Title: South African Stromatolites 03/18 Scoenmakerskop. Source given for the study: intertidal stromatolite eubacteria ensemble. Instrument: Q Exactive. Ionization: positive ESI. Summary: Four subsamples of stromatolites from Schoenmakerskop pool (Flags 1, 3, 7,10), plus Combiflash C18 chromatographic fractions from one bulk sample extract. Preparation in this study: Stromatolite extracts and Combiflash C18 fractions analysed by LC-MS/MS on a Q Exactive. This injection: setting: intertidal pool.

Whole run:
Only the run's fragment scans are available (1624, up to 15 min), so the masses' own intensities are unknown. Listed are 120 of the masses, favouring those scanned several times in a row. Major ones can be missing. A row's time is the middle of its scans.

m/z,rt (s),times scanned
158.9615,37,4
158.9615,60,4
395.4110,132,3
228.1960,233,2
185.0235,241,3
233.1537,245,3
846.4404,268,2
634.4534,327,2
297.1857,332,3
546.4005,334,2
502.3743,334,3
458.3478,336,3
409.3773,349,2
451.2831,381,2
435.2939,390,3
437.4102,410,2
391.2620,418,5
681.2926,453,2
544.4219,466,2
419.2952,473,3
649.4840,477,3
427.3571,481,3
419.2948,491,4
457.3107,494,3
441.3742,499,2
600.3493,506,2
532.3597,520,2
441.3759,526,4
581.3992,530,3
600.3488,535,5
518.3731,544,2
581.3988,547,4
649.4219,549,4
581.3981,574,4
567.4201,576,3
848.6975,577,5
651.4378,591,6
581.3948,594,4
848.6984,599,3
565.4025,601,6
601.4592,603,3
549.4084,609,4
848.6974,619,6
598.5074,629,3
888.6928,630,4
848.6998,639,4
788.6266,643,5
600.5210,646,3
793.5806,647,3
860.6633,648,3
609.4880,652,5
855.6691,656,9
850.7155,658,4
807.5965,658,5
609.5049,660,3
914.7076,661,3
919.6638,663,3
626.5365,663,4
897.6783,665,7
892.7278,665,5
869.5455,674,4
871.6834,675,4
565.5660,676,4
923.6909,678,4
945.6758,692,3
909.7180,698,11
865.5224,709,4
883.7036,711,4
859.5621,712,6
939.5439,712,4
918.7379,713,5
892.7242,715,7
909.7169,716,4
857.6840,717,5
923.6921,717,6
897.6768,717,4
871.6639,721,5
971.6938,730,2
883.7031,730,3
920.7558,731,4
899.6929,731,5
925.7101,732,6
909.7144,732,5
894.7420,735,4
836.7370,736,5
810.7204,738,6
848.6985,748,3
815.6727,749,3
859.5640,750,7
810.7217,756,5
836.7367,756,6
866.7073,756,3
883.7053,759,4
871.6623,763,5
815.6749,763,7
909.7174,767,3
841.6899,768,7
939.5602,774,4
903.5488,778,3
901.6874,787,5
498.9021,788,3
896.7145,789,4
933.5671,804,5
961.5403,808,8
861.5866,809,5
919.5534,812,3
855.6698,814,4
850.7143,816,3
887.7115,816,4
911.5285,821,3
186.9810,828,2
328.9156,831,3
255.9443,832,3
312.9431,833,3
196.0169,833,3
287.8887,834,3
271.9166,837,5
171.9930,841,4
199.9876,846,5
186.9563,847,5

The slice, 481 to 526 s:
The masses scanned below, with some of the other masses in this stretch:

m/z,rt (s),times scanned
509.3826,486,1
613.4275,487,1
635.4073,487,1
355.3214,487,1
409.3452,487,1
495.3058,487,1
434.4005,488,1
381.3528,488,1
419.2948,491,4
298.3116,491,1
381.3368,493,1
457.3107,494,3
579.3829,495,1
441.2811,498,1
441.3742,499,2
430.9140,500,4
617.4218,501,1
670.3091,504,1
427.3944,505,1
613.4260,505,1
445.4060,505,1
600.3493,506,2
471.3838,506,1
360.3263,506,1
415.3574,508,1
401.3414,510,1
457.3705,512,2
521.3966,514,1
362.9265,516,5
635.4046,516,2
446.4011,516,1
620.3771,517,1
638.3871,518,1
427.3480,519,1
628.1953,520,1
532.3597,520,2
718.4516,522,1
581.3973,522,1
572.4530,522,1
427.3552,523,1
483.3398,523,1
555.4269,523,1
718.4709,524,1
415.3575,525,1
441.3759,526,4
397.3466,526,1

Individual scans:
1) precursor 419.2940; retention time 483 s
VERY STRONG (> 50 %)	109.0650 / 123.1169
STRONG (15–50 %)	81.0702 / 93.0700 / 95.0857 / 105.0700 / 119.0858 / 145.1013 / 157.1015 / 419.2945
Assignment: Ion formula C29H39O2+; adduct and structure open.
Peak formulas, by exact mass:
  81.0702 = C6H9+
  93.0700 = C7H9+
  95.0857 = C7H11+
  105.0700 = C8H9+
  109.0650 = C7H9O+
  119.0858 = C9H11+
  123.1169 = C9H15+
  145.1013 = C11H13+
  157.1015 = C12H13+
  419.2945 = precursor

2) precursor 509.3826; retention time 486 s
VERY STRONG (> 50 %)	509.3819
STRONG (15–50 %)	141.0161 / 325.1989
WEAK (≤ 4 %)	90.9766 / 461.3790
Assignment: Ion formula C28H54NaO6+; adduct and structure open.
Peak formulas, by exact mass:
  141.0161 = C4H6NaO4+
  325.1989 = C16H30NaO5+
  509.3819 = precursor
Chance of each structure for C28H54O6 [M+Na]+:
  bis[3-(2-methoxyethyl)nonyl] butanedioate, CCCCCCC(CCOC)CCOC(=O)CCC(=O)OCCC(CCCCCC)CCOC (0.24)
  none of these (0.76)

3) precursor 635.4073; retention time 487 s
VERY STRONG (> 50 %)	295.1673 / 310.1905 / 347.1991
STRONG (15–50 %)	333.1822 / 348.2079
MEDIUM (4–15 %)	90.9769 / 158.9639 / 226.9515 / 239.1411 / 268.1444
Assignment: Tentative composition C41H56NaO4+. This ion alone may not settle the call.
Peak formulas, by exact mass:
  239.1411 = C15H20NaO+
  295.1673 = C18H24NaO2+
  310.1905 = C19H27NaO2+•
  333.1822 = C21H26NaO2+
  347.1991 = C22H28NaO2+
  348.2079 = C24H28O2+•

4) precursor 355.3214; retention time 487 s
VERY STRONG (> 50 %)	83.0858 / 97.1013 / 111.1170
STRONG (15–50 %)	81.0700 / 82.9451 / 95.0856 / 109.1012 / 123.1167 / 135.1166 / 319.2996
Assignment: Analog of Lactobacillic acid (CCCCCCC1CC1CCCCCCCCCC(=O)O); mass difference +58.0419, +C3H6O. 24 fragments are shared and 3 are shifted. Ion C22H43O3+, neutral C22H42O3. The scaffold is a hypothesis.
Peak formulas, by exact mass:
  81.0700 = C6H9+
  83.0858 = C6H11+
  95.0856 = C7H11+
  97.1013 = C7H13+
  109.1012 = C8H13+
  111.1170 = C8H15+
  123.1167 = C9H15+
  135.1166 = C10H15+
  319.2996 = C22H39O+ loss of 2 H2O

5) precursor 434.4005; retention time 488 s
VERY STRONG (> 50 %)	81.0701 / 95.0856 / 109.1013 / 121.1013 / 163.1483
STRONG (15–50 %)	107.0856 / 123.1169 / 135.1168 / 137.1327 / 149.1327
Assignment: Tentative composition C28H52NO2+.
Peak formulas, by exact mass:
  81.0701 = C6H9+
  95.0856 = C7H11+
  107.0856 = C8H11+
  109.1013 = C8H13+
  121.1013 = C9H13+
  123.1169 = C9H15+
  135.1168 = C10H15+
  137.1327 = C10H17+
  149.1327 = C11H17+
  163.1483 = C12H19+

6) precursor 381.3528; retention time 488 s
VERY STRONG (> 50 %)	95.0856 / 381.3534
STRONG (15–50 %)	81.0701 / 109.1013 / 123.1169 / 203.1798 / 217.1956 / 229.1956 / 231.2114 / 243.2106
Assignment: Ion formula C28H45+; adduct and structure open.
Peak formulas, by exact mass:
  81.0701 = C6H9+
  95.0856 = C7H11+
  109.1013 = C8H13+
  123.1169 = C9H15+
  203.1798 = C15H23+
  217.1956 = C16H25+
  229.1956 = C17H25+
  231.2114 = C17H27+
  243.2106 = C18H27+
  381.3534 = precursor

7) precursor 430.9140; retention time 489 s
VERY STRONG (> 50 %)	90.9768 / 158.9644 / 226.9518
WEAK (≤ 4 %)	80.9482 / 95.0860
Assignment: Reads as salt cluster ion.

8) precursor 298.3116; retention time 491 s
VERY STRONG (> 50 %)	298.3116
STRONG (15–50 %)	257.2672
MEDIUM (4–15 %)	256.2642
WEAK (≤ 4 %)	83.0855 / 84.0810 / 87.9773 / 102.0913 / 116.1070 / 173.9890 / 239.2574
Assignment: C19H40NO+; most likely C19H39NO as [M+H]+. No structure assigned.

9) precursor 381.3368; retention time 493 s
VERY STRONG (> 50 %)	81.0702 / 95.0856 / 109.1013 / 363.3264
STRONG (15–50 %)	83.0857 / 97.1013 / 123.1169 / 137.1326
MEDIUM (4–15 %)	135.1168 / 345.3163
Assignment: Tentatively the lipid FA 24:1;O2 (C24H46O4, [M+H-H2O]+).
Peak formulas, by exact mass:
  81.0702 = C6H9+
  83.0857 = C6H11+
  95.0856 = C7H11+
  97.1013 = C7H13+
  109.1013 = C8H13+
  123.1169 = C9H15+
  135.1168 = C10H15+
  137.1326 = C10H17+
  345.3163 = C24H41O+ loss of 2 H2O
  363.3264 = C24H43O2+ loss of H2O

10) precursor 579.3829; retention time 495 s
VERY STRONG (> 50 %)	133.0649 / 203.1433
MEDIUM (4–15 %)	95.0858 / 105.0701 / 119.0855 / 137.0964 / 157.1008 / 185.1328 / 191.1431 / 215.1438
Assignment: Tentatively CC(C=CC=C(C)C=CC1=C(C)C(=O)CCC1(C)C)=CC=CC=C(C=O)C=CC=C(C)C=CC1=C(C)C(=O)CCC1(C)C or a related isomer (C40H50O3, [M+H]+).
Peak formulas, by exact mass:
  95.0858 = C7H11+
  105.0701 = C8H9+
  119.0855 = C9H11+
  133.0649 = C9H9O+
  137.0964 = C9H13O+
  157.1008 = C12H13+
  185.1328 = C14H17+
  191.1431 = C13H19O+
  203.1433 = C14H19O+
  215.1438 = C15H19O+

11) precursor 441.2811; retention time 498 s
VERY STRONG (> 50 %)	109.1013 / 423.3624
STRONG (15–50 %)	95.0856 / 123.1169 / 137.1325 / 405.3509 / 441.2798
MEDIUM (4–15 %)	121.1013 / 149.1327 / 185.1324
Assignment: Fragments with one fitting formula: 149.1327 C11H17+, 137.1325 C10H17+, 123.1169 C9H15+, 121.1013 C9H13+, 109.1013 C8H13+, 95.0856 C7H11+.

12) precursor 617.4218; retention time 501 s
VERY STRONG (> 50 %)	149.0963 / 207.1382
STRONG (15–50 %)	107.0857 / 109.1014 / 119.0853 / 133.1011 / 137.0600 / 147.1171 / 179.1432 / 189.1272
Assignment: Tentative composition C40H57O5+. This ion alone may not settle the call.
Peak formulas, by exact mass:
  107.0857 = C8H11+
  109.1014 = C8H13+
  119.0853 = C9H11+
  133.1011 = C10H13+
  137.0600 = C8H9O2+
  147.1171 = C11H15+
  149.0963 = C10H13O+
  179.1432 = C12H19O+
  189.1272 = C13H17O+
  207.1382 = C13H19O2+

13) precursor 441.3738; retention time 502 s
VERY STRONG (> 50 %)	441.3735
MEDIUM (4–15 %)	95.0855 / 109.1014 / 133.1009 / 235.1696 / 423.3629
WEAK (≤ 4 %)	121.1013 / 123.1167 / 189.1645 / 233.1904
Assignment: Level 3: C30H48O2 | [M+H]+ | 11-oxo-alpha-amyrin or isomer | CC1CCC2(C)CCC3(C)C(=CC(=O)C4C5(C)CCC(O)C(C)(C)C5CCC43C)C2C1C.
Peak formulas, by exact mass:
  95.0855 = C7H11+
  109.1014 = C8H13+
  121.1013 = C9H13+
  123.1167 = C9H15+
  133.1009 = C10H13+
  189.1645 = C14H21+
  233.1904 = C16H25O+
  235.1696 = C15H23O2+
  423.3629 = C30H47O+ loss of H2O
  441.3735 = precursor

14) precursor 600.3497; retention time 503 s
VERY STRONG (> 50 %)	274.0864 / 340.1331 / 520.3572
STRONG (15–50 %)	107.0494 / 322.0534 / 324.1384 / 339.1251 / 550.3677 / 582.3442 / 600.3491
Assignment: Fragments with one fitting formula: 107.0494 C7H7O+.

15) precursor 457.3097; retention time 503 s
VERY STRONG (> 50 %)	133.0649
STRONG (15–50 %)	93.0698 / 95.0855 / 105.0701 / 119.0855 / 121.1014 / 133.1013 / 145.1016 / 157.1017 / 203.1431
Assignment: C32H41O2+; most likely C32H40O2 as [M+H]+. No structure assigned.
Peak formulas, by exact mass:
  93.0698 = C7H9+
  95.0855 = C7H11+
  105.0701 = C8H9+
  119.0855 = C9H11+
  121.1014 = C9H13+
  133.0649 = C9H9O+
  133.1013 = C10H13+
  145.1016 = C11H13+
  157.1017 = C12H13+
  203.1431 = C14H19O+
Chance of each structure for C32H40O2 [M+H]+:
  CC(C=CC=C(C)C=CC=O)=CC=CC=C(C)C=CC=C(C)C=CC1=C(C)C(=O)CCC1(C)C (in silico) (0.21)
  none of these (0.79)

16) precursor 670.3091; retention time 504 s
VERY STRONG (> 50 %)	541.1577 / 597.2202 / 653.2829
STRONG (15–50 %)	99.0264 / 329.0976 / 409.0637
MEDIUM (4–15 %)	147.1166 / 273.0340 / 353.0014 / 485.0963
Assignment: Mass differences fit NH3 to 653.2829. Fragments with one fitting formula: 147.1166 C11H15+.

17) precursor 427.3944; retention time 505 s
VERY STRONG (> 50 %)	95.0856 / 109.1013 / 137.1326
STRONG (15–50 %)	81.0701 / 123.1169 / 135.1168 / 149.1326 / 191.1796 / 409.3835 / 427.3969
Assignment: Ion formula C30H51O+; adduct and structure open.
Peak formulas, by exact mass:
  81.0701 = C6H9+
  95.0856 = C7H11+
  109.1013 = C8H13+
  123.1169 = C9H15+
  135.1168 = C10H15+
  137.1326 = C10H17+
  149.1326 = C11H17+
  191.1796 = C14H23+
  409.3835 = C30H49+ loss of H2O
  427.3969 = precursor

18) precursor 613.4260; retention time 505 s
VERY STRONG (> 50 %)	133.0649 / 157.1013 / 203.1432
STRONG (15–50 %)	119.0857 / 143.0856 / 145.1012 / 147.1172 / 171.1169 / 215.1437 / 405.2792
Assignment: Tentative composition C41H57O4+.
Peak formulas, by exact mass:
  119.0857 = C9H11+
  133.0649 = C9H9O+
  143.0856 = C11H11+
  145.1012 = C11H13+
  147.1172 = C11H15+
  157.1013 = C12H13+
  171.1169 = C13H15+
  203.1432 = C14H19O+
  215.1437 = C15H19O+
  405.2792 = C28H37O2+

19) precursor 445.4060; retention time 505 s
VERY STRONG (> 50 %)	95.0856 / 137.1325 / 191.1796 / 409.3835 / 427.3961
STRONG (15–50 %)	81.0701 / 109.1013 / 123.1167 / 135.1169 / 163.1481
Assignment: Ion formula C30H53O2+; adduct and structure open.
Peak formulas, by exact mass:
  81.0701 = C6H9+
  95.0856 = C7H11+
  109.1013 = C8H13+
  123.1167 = C9H15+
  135.1169 = C10H15+
  137.1325 = C10H17+
  163.1481 = C12H19+
  191.1796 = C14H23+
  409.3835 = C30H49+ loss of 2 H2O

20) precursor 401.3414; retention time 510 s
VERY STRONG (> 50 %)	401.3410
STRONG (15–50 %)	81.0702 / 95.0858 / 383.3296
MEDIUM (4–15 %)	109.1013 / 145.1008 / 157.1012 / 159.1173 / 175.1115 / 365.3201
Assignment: Ion formula C27H45O2+; adduct and structure open.
Peak formulas, by exact mass:
  81.0702 = C6H9+
  95.0858 = C7H11+
  109.1013 = C8H13+
  145.1008 = C11H13+
  157.1012 = C12H13+
  159.1173 = C12H15+
  175.1115 = C12H15O+
  365.3201 = C27H41+ loss of 2 H2O
  401.3410 = precursor

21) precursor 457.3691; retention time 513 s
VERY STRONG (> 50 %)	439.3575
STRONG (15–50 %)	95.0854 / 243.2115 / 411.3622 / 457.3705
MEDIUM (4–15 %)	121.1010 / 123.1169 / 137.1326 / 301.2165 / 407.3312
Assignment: C30H49O3+; most likely C30H48O3 as [M+H]+. No structure assigned.
Peak formulas, by exact mass:
  95.0854 = C7H11+
  121.1010 = C9H13+
  123.1169 = C9H15+
  137.1326 = C10H17+
  243.2115 = C18H27+
  301.2165 = C20H29O2+
  407.3312 = C29H43O+
  411.3622 = C29H47O+ loss of CH2O2
  439.3575 = C30H47O2+ loss of H2O
  457.3705 = precursor

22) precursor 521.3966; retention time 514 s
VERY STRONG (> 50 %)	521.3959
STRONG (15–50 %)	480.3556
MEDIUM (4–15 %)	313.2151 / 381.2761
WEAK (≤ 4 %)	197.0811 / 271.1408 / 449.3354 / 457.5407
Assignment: Tentative composition C33H54NaO3+.

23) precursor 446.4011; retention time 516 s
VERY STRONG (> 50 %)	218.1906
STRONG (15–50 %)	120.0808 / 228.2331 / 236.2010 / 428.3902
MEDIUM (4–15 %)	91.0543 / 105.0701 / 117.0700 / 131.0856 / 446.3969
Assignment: Tentative composition C29H52NO2+.
Peak formulas, by exact mass:
  91.0543 = C7H7+
  105.0701 = C8H9+
  117.0700 = C9H9+
  120.0808 = C8H10N+
  131.0856 = C10H11+
  218.1906 = C15H24N+
  228.2331 = C14H30NO+
  236.2010 = C15H26NO+
  428.3902 = C29H50NO+ loss of H2O
  446.3969 = precursor

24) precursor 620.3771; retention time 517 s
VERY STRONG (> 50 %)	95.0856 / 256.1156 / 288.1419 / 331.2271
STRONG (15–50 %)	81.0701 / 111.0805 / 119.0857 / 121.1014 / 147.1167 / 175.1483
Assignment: Fragments with one fitting formula: 147.1167 C11H15+, 121.1014 C9H13+, 119.0857 C9H11+, 111.0805 C7H11O+, 95.0856 C7H11+, 81.0701 C6H9+.

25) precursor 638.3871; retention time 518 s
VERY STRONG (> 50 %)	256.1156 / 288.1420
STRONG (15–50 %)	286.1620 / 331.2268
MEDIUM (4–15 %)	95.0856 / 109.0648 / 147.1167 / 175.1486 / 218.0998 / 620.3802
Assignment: Fragments with one fitting formula: 147.1167 C11H15+, 109.0648 C7H9O+, 95.0856 C7H11+.

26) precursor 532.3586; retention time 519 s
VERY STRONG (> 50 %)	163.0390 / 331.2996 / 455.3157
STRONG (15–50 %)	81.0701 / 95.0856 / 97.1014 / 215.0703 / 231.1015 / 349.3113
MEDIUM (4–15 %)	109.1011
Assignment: Fragments with one fitting formula: 109.1011 C8H13+, 97.1014 C7H13+, 95.0856 C7H11+, 81.0701 C6H9+. Tentative formulas, best first: C28H55NO4PS+, score 0.12.

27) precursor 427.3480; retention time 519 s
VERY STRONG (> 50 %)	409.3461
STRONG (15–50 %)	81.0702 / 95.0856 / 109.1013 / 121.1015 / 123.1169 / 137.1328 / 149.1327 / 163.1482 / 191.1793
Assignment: Fragments with one fitting formula: 163.1482 C12H19+, 149.1327 C11H17+, 137.1328 C10H17+, 123.1169 C9H15+, 121.1015 C9H13+, 109.1013 C8H13+, 95.0856 C7H11+, 81.0702 C6H9+.

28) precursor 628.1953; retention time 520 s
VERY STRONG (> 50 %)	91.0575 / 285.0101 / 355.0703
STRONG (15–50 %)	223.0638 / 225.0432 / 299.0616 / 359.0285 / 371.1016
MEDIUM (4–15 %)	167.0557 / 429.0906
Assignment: Reads as siloxane background ion.

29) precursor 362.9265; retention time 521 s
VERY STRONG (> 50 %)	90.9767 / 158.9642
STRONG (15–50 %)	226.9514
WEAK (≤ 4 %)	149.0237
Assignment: Reads as salt cluster ion.

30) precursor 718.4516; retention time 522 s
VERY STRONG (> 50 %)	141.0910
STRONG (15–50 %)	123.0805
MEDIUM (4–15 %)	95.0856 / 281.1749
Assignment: Fragments with one fitting formula: 141.0910 C8H13O2+, 123.0805 C8H11O+, 95.0856 C7H11+. Tentative formulas, best first: C33H69NO13P+, score 0.27; C40H64NO10+, score 0.17; C38H65NNaO10+, score 0.13.

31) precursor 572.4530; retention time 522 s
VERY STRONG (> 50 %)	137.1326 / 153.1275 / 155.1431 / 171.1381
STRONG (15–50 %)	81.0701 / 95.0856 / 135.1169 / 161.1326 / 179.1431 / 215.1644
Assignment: Ion formula C32H62NO7+; adduct and structure open.
Peak formulas, by exact mass:
  81.0701 = C6H9+
  95.0856 = C7H11+
  135.1169 = C10H15+
  137.1326 = C10H17+
  153.1275 = C10H17O+
  155.1431 = C10H19O+
  161.1326 = C12H17+
  171.1381 = C10H19O2+
  179.1431 = C12H19O+
  215.1644 = C12H23O3+

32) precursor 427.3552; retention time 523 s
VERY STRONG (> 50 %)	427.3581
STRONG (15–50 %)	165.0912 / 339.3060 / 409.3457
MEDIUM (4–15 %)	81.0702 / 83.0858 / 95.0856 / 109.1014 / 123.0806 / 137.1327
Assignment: Mass differences fit H2O to 409.3457. Fragments with one fitting formula: 137.1327 C10H17+, 123.0806 C8H11O+, 109.1014 C8H13+, 95.0856 C7H11+, 83.0858 C6H11+, 81.0702 C6H9+. Tentative formulas, best first: C27H48NaO2+, score 0.31.

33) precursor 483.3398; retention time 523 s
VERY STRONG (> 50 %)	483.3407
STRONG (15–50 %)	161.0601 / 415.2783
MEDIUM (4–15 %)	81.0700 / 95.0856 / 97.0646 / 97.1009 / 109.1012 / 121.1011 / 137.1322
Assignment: Mass differences fit C5H8 to 415.2783. Fragments with one fitting formula: 137.1322 C10H17+, 121.1011 C9H13+, 109.1012 C8H13+, 97.1009 C7H13+, 97.0646 C6H9O+, 95.0856 C7H11+, 81.0700 C6H9+.

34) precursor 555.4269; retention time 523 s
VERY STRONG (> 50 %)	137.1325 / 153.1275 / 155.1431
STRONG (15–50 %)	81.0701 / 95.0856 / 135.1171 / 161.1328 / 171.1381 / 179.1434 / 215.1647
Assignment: Ion formula C32H59O7+; adduct and structure open. This ion alone may not settle the call.
Peak formulas, by exact mass:
  81.0701 = C6H9+
  95.0856 = C7H11+
  135.1171 = C10H15+
  137.1325 = C10H17+
  153.1275 = C10H17O+
  155.1431 = C10H19O+
  161.1328 = C12H17+
  171.1381 = C10H19O2+
  179.1434 = C12H19O+
  215.1647 = C12H23O3+

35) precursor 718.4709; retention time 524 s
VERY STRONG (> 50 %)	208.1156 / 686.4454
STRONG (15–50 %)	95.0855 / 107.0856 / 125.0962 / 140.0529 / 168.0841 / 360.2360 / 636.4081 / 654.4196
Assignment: Mass differences fit CH4O to 686.4454. Fragments with one fitting formula: 125.0962 C8H13O+, 107.0856 C8H11+, 95.0855 C7H11+.

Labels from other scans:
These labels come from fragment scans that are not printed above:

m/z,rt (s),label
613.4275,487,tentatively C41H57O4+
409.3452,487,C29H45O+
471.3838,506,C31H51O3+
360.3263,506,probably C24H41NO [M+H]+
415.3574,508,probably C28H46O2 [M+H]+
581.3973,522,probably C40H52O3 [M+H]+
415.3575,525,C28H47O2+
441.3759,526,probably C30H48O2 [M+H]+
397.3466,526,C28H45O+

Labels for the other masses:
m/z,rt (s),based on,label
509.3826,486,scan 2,C28H54NaO6+
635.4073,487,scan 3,tentatively C41H56NaO4+
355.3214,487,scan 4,C22H43O3+
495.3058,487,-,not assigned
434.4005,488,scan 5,tentatively C28H52NO2+
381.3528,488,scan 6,C28H45+
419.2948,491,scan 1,C29H39O2+
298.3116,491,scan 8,probably C19H39NO [M+H]+
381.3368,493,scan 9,"tentatively FA 24:1;O2, C24H46O4 [M+H-H2O]+"
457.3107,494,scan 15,probably C32H40O2 [M+H]+
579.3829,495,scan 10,"tentatively CC(C=CC=C(C)C=CC1=C(C)C(=O)CCC1(C)C)=CC=CC=C(C=O)C=CC=C(C)C=CC1=C(C)C(=O)CCC1(C)C or an isomer, C40H50O3 [M+H]+"
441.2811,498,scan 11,not assigned
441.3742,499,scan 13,"tentatively 11-oxo-alpha-amyrin or an isomer, C30H48O2 [M+H]+"
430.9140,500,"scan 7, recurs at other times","probably a salt cluster ion (perhaps background, or a peak's tail)"
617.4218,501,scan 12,tentatively C40H57O5+
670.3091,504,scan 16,not assigned
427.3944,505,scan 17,C30H51O+
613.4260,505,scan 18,tentatively C41H57O4+
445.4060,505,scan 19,C30H53O2+
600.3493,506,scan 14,not assigned
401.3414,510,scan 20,C27H45O2+
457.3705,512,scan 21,probably C30H48O3 [M+H]+
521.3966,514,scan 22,tentatively C33H54NaO3+
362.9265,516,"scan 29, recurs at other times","probably a salt cluster ion (perhaps background, or a peak's tail)"
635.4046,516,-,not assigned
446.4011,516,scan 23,tentatively C29H52NO2+
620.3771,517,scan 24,not assigned
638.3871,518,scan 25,not assigned
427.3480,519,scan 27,not assigned
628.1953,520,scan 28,probably a siloxane background ion
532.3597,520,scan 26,not assigned
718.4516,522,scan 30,not assigned
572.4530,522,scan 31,C32H62NO7+
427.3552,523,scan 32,not assigned
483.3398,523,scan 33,not assigned
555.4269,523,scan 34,probably C32H59O7+
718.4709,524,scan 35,not assigned